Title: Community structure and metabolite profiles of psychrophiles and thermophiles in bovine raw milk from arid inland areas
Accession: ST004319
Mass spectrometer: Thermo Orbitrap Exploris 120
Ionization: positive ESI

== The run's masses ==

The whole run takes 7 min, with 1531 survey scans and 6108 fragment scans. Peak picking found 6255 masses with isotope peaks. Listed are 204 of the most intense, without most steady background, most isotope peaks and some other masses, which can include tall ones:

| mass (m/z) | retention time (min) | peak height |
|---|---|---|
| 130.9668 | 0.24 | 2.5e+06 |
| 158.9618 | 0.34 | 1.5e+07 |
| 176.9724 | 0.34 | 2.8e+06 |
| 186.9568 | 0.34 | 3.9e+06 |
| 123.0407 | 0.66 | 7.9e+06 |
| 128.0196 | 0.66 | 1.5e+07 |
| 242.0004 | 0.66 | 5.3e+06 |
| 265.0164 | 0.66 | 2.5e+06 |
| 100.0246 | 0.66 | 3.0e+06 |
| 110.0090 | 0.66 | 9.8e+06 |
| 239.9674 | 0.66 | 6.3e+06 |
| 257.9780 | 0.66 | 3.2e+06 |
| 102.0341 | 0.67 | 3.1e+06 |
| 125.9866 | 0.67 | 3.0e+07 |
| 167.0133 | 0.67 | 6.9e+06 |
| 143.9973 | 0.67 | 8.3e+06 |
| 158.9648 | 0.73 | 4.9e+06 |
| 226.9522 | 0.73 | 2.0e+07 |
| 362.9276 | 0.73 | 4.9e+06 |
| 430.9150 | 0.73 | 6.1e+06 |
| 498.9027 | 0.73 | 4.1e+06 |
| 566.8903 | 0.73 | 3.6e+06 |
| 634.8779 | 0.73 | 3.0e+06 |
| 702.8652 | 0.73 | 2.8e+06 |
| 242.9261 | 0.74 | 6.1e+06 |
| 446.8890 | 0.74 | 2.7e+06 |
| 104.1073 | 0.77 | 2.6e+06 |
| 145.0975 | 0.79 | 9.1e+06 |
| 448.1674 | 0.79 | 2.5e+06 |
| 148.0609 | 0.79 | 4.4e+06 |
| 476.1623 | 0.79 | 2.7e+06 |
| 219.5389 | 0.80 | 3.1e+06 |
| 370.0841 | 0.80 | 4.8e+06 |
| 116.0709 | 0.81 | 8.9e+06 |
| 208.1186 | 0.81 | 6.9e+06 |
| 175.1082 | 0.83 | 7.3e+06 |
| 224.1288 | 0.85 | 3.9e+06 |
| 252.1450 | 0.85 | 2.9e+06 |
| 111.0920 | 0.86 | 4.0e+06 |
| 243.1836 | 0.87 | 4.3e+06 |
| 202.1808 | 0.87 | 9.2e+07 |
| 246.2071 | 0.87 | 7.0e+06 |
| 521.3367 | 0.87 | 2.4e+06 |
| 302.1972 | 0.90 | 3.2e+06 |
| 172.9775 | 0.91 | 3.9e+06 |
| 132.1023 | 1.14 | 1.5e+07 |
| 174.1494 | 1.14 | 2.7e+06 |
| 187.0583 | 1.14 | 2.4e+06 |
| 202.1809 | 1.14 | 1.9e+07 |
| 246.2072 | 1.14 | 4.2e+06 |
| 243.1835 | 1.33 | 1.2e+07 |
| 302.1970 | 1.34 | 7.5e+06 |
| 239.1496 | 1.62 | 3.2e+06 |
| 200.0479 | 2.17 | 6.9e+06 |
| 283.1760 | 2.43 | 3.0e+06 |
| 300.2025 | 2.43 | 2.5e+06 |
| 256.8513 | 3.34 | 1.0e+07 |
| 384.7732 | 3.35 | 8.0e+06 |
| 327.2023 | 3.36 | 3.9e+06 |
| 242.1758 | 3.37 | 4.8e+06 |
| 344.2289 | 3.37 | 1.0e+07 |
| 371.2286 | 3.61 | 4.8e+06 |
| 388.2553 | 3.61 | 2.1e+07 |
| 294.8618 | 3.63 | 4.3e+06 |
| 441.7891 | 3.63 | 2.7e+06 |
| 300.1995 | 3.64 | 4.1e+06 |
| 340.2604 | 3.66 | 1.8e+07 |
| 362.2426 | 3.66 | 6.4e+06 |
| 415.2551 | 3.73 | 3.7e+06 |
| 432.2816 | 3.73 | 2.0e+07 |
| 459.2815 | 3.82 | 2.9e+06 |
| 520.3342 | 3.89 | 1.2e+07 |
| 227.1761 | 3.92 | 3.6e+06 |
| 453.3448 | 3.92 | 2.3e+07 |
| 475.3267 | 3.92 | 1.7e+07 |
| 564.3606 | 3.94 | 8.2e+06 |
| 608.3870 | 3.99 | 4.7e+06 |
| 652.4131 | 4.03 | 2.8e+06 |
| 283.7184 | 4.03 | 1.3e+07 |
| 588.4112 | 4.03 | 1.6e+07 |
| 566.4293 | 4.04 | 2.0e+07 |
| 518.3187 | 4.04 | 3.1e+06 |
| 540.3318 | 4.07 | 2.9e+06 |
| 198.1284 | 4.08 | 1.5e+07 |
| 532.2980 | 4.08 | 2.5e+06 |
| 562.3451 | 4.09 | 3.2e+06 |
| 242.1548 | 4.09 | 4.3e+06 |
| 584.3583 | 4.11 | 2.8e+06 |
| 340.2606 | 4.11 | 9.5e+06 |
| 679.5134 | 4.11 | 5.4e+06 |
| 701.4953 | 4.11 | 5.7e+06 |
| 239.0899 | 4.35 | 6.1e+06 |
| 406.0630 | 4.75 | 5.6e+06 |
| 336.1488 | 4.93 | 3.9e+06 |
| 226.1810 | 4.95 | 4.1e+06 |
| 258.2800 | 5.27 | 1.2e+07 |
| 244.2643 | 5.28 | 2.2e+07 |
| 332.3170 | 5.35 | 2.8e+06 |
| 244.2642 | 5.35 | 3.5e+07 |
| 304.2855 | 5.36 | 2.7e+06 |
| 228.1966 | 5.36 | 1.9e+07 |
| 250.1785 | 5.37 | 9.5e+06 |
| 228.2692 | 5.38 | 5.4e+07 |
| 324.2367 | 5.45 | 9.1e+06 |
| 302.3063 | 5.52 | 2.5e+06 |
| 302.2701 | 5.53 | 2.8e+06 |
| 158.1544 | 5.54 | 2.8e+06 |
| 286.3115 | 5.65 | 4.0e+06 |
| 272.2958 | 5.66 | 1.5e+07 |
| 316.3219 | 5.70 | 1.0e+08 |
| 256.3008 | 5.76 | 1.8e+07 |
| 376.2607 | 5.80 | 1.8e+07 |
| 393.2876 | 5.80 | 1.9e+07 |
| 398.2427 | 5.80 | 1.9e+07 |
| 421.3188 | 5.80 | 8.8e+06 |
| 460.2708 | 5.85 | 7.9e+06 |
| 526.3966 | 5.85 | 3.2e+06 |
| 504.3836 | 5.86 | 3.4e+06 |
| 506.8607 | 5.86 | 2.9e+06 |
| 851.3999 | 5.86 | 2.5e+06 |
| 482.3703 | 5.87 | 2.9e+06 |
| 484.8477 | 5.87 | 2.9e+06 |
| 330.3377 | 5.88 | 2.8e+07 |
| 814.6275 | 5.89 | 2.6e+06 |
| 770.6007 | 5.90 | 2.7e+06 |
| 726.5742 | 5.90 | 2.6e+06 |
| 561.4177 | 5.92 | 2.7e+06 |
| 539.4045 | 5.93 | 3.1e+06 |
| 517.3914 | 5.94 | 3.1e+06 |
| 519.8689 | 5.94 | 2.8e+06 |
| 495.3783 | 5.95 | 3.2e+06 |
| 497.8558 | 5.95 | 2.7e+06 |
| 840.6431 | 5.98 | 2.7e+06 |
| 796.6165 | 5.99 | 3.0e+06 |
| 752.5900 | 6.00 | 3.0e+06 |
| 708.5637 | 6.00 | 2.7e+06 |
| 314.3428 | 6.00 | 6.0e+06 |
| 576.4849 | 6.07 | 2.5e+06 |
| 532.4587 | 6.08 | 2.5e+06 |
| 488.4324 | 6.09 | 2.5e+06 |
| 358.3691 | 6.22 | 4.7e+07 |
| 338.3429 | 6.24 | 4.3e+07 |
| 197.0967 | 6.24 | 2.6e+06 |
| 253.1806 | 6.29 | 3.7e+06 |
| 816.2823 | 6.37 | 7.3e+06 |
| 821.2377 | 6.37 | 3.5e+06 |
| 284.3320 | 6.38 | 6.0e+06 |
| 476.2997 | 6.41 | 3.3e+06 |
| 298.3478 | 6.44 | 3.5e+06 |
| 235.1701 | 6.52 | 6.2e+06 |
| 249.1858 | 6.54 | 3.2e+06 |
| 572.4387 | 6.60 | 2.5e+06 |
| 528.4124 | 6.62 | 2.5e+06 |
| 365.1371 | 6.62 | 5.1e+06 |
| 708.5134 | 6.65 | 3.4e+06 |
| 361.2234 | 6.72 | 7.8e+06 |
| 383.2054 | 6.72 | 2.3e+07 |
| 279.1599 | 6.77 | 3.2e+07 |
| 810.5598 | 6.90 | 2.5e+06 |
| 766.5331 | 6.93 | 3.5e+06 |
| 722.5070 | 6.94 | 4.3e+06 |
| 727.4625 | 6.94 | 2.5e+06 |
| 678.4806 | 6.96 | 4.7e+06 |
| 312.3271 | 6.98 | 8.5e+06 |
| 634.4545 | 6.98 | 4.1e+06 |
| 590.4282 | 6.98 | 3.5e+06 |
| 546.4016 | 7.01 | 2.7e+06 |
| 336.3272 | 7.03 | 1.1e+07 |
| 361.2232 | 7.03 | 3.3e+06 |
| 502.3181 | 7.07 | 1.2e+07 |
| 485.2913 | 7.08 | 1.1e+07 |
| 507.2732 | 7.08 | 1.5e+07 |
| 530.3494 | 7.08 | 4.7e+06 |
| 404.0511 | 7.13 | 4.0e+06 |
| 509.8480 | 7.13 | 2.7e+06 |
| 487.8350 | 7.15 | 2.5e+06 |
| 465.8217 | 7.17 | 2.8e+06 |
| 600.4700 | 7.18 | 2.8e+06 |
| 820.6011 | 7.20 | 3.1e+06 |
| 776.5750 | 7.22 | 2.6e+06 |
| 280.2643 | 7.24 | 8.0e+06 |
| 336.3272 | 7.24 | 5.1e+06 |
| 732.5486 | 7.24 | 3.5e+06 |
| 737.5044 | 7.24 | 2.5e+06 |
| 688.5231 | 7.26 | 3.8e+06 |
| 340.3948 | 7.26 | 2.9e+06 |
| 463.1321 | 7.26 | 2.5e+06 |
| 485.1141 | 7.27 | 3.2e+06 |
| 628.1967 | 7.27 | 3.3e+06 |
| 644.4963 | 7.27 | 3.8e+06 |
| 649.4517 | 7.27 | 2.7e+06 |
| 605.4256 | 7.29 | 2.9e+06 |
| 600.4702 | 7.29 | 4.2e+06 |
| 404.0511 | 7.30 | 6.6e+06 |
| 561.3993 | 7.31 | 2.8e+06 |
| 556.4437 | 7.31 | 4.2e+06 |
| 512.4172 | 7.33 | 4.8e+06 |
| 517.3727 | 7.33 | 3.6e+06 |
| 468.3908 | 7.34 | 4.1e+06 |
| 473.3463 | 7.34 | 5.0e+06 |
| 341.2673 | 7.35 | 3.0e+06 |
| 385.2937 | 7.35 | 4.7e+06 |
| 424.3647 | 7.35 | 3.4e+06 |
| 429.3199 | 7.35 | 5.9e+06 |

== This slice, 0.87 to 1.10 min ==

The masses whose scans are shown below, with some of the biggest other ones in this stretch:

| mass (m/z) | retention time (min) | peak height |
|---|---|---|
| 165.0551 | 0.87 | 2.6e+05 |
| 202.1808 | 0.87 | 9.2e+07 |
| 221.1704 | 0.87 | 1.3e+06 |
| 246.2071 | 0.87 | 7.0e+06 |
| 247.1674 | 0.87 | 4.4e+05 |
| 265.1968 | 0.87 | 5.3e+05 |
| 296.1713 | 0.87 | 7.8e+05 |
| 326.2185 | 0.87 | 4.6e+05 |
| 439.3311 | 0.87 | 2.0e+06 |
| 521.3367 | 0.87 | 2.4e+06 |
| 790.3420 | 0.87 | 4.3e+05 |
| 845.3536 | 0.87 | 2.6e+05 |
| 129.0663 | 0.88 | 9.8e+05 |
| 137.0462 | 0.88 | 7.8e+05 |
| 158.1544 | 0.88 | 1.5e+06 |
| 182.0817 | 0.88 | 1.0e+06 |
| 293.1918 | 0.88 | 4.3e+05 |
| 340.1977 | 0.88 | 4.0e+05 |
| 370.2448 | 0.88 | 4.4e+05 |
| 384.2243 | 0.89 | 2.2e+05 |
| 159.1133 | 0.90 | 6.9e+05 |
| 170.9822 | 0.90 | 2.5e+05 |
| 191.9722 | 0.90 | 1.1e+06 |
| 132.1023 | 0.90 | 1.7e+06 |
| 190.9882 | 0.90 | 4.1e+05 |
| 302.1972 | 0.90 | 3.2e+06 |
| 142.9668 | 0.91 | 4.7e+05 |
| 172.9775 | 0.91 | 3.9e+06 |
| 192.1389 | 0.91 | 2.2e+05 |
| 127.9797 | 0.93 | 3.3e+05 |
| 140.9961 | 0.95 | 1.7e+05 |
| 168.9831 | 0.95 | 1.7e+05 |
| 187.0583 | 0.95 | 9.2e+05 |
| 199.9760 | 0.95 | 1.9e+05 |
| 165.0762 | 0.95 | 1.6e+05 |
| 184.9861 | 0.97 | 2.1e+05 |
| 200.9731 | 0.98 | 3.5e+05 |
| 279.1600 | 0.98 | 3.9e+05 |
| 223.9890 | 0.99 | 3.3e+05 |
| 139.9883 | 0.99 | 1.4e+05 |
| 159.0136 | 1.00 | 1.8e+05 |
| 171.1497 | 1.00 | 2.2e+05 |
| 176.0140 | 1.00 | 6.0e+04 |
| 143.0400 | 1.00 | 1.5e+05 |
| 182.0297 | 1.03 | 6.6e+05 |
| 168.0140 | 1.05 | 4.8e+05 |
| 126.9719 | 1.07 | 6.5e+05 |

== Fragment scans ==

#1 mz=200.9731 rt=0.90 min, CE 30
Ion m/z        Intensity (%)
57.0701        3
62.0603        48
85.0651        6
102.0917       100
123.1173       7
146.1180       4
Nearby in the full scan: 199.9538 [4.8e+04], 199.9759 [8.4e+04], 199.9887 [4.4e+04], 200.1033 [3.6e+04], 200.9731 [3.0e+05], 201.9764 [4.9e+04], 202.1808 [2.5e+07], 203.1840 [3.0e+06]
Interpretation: Likely inorganic or metal-containing ion. A better scan would help confirm this.

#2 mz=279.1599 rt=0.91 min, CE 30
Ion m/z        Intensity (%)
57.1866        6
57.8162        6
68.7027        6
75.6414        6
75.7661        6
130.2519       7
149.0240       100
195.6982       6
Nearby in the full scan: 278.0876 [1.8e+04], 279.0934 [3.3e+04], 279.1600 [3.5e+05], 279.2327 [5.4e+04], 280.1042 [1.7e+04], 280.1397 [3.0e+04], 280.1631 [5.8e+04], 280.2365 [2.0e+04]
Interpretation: Composition C16H23O4+; not identified further. Class: Benzene and substituted derivatives. A better scan would help confirm this.
Peak assignments:
  149.0240 C8H5O3+ (C8H18O lost)
Ranked candidates for C16H22O4 [M+H]+:
  0.35 Dibutyl phthalate, CCCCOC(=O)c1ccccc1C(=O)OCCCC
  0.06 Diisobutyl phthalate, CC(C)COC(=O)c1ccccc1C(=O)OCC(C)C
  0.05 Octyl hydrogen phthalate, CCCCCCCCOC(=O)c1ccccc1C(=O)O
  0.54 none of these

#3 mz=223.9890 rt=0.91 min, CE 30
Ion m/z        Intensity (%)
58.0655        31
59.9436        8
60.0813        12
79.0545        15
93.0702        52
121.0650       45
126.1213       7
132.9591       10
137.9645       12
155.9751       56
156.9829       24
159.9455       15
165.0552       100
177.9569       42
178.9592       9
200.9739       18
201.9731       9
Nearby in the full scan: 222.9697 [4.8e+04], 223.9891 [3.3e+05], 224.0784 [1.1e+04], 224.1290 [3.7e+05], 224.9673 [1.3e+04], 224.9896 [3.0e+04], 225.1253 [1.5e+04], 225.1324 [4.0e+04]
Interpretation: Likely inorganic or metal-containing ion. A better scan would help confirm this. The spectrum may be mixed.

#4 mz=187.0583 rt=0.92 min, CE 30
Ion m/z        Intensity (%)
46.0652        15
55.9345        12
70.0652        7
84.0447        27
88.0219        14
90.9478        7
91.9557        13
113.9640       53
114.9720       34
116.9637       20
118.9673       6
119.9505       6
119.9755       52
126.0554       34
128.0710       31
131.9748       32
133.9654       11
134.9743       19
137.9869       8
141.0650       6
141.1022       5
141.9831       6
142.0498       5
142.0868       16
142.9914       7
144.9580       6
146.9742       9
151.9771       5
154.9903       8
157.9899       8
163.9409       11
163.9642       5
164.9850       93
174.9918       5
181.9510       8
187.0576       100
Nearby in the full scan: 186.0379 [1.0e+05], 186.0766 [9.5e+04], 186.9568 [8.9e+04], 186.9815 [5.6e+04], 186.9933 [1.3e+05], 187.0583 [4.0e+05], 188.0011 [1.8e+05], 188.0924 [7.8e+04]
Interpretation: Composition C6H12NaO5+; not identified further. This ion alone may not settle the call. Much of the strong signal is not assigned to this ion.

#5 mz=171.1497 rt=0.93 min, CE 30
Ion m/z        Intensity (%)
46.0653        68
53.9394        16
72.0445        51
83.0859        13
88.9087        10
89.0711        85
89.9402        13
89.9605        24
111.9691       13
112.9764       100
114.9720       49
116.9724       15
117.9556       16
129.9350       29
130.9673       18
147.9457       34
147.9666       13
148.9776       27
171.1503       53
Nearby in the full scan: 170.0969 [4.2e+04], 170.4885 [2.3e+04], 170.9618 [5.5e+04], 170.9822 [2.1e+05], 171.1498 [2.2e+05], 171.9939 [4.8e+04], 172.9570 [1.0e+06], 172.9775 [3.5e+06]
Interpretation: Composition C9H19N2O+; not identified further. A better scan would help confirm this. Much of the strong signal is not assigned to this ion. The spectrum may be mixed.

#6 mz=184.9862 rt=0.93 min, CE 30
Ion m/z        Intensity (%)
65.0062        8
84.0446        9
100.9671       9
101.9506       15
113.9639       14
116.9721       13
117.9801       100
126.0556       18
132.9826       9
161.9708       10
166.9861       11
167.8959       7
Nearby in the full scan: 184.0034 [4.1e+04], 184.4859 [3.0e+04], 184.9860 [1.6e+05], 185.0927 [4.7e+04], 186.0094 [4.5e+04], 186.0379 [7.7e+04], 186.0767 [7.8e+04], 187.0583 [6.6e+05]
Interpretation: Likely inorganic or metal-containing ion.

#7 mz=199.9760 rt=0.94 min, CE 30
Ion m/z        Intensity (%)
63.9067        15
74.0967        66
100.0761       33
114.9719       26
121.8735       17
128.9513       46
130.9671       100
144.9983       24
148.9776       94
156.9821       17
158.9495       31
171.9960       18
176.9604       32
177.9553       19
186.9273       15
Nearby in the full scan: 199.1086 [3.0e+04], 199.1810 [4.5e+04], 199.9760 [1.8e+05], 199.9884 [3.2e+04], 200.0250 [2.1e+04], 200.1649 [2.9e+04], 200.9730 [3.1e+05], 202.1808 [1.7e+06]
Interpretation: Likely inorganic or metal-containing ion.

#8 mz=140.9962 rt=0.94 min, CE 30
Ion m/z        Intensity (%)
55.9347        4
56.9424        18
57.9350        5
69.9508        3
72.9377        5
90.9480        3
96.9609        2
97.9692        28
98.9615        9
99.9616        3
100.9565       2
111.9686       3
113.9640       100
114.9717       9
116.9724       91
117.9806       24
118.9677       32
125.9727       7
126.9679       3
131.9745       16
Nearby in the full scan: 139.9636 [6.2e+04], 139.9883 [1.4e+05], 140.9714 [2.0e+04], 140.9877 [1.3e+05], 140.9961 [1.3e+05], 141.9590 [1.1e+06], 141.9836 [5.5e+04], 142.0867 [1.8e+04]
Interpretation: Likely inorganic or metal-containing ion. The spectrum may be mixed.

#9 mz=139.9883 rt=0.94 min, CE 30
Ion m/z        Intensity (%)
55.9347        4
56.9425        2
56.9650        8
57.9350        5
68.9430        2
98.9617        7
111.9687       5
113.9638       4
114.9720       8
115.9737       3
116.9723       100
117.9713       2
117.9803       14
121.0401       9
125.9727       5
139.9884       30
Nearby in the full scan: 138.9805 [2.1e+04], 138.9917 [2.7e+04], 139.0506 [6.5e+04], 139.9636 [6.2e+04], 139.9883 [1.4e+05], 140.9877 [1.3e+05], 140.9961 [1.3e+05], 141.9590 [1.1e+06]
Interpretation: Likely inorganic or metal-containing ion. A better scan would help confirm this.

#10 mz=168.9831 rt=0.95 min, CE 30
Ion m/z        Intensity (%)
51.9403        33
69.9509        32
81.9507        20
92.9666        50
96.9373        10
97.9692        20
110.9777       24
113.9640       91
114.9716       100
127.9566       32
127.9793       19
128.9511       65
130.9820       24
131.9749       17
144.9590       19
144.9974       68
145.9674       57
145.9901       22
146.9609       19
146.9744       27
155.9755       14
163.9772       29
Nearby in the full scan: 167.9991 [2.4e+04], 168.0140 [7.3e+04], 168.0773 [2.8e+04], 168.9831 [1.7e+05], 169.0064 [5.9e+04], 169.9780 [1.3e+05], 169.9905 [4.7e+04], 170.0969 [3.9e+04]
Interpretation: Likely inorganic or metal-containing ion.

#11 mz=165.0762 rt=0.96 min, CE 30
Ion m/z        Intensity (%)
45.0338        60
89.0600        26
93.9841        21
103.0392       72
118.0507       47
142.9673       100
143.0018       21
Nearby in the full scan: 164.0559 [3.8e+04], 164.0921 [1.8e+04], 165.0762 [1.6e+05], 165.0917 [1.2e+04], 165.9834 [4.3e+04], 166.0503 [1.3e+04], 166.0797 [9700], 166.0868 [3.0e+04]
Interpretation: Likely formula C6H12O5 ([M+H]+, ion C6H13O5+). Much of the strong signal is not assigned to this ion.

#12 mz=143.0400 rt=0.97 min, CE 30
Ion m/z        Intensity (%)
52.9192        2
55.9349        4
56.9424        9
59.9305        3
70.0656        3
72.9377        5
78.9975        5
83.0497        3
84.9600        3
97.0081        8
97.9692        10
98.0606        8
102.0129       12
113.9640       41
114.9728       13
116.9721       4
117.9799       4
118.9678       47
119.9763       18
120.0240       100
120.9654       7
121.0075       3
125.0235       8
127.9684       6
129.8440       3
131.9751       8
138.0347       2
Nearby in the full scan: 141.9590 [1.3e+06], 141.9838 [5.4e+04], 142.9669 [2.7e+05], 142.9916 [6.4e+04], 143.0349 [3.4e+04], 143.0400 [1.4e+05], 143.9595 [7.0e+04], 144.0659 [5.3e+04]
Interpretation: By mass alone: 98.0606 C5H8NO+. The spectrum may be mixed.

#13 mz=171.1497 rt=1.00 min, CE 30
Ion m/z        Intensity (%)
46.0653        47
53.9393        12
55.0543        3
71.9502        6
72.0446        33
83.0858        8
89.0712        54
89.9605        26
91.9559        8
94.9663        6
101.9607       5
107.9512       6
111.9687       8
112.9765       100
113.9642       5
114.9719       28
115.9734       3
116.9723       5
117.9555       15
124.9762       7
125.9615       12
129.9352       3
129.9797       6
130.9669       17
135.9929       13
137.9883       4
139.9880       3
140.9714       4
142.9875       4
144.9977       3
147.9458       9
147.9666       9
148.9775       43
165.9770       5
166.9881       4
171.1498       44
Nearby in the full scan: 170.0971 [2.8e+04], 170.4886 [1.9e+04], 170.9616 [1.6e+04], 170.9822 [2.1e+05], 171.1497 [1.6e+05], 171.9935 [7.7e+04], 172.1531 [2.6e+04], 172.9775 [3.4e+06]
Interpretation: Composition C9H19N2O+; not identified further. Much of the strong signal is not assigned to this ion. The spectrum may be mixed.

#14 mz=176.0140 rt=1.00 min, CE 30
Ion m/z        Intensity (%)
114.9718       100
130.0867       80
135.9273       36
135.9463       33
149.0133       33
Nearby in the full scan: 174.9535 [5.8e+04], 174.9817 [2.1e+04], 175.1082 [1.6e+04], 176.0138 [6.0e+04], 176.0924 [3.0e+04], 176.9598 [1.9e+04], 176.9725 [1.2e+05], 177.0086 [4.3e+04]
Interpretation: Likely inorganic or metal-containing ion. A better scan would help confirm this.

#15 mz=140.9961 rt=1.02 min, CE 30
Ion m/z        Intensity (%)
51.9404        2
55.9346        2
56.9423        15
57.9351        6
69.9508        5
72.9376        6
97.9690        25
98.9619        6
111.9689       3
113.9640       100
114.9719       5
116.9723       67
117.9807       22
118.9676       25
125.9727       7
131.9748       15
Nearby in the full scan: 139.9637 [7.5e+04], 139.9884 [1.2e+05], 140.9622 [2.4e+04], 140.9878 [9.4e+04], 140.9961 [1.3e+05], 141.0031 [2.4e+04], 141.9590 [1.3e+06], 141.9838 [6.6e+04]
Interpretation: Likely inorganic or metal-containing ion. The spectrum may be mixed.

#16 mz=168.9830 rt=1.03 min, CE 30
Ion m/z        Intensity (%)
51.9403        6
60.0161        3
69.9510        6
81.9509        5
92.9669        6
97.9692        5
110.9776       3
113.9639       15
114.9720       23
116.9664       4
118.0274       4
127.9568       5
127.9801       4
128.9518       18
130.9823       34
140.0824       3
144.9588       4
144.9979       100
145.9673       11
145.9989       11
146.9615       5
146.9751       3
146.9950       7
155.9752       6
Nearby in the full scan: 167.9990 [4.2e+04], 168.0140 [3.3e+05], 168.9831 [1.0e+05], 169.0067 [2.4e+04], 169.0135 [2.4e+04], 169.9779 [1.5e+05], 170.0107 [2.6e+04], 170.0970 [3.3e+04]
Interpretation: Likely inorganic or metal-containing ion.

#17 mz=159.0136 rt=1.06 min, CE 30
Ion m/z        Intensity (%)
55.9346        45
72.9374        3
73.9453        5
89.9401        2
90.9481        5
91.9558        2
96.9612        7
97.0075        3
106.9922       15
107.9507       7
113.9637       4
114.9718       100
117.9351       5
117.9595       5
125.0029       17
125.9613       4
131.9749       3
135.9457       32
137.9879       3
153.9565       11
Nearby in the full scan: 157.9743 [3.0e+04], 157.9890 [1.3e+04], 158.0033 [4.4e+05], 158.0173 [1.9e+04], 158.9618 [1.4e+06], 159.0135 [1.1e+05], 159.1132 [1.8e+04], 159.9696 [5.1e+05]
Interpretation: Likely inorganic or metal-containing ion. The spectrum may be mixed.

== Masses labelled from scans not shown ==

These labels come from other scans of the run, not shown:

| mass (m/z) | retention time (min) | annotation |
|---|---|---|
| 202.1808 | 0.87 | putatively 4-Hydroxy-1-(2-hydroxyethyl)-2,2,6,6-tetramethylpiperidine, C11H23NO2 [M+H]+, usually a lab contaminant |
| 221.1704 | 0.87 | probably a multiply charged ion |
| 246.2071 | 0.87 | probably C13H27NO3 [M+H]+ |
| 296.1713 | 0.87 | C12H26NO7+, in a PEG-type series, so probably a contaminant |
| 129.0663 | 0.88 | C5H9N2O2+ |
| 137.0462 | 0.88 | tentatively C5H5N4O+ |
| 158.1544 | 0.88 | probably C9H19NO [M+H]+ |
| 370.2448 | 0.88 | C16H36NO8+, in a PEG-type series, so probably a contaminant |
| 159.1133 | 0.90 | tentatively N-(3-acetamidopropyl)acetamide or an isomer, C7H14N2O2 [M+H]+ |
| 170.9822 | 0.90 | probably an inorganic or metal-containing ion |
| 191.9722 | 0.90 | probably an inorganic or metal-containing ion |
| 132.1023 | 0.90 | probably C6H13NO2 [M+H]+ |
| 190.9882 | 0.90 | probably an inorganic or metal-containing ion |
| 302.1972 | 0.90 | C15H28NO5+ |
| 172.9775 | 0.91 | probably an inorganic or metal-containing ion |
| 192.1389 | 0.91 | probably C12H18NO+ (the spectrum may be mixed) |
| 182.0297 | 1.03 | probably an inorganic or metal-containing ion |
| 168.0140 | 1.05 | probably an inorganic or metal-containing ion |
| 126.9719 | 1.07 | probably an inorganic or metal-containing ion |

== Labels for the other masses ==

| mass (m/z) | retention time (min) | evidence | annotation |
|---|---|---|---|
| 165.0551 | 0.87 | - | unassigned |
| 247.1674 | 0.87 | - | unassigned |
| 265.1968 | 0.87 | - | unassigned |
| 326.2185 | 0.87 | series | likely an ethoxylated polymer, in a series 44.026 Da apart in neutral mass |
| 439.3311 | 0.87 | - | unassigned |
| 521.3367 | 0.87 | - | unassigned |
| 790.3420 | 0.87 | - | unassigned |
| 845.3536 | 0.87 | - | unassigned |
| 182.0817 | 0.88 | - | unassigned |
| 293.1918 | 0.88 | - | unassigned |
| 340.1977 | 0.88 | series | likely an ethoxylated polymer, in a series 44.026 Da apart in neutral mass |
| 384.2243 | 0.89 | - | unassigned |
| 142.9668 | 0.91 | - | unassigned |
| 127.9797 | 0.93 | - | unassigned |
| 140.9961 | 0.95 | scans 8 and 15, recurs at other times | probably an inorganic or metal-containing ion (perhaps background, or a peak's tail) |
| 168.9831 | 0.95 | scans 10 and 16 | probably an inorganic or metal-containing ion |
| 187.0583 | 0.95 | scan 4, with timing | probably [M+Na]+ of the molecule that gives 165.0762 (C6H12O5) |
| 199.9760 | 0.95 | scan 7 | probably an inorganic or metal-containing ion |
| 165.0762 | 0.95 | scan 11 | probably C6H12O5 [M+H]+ (the spectrum may be mixed) |
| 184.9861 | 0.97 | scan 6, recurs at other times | probably an inorganic or metal-containing ion (perhaps background, or a peak's tail) |
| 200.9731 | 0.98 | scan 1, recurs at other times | probably an inorganic or metal-containing ion (perhaps background, or a peak's tail) |
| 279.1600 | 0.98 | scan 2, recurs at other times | probably C16H23O4+ (perhaps background, or a peak's tail) |
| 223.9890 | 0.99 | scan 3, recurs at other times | probably an inorganic or metal-containing ion (perhaps background, or a peak's tail) |
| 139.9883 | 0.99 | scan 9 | probably an inorganic or metal-containing ion |
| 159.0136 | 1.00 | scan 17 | probably an inorganic or metal-containing ion |
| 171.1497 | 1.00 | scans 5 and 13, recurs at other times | probably C9H19N2O+ (the spectrum may be mixed) (perhaps background, or a peak's tail) |
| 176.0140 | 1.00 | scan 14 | probably an inorganic or metal-containing ion |
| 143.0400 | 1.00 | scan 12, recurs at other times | unassigned (perhaps background, or a peak's tail) |

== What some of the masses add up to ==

- At 0.95 min, 2 masses probably come from one molecule, C6H12O5: 165.0762 [M+H]+ and 187.0583 [M+Na]+.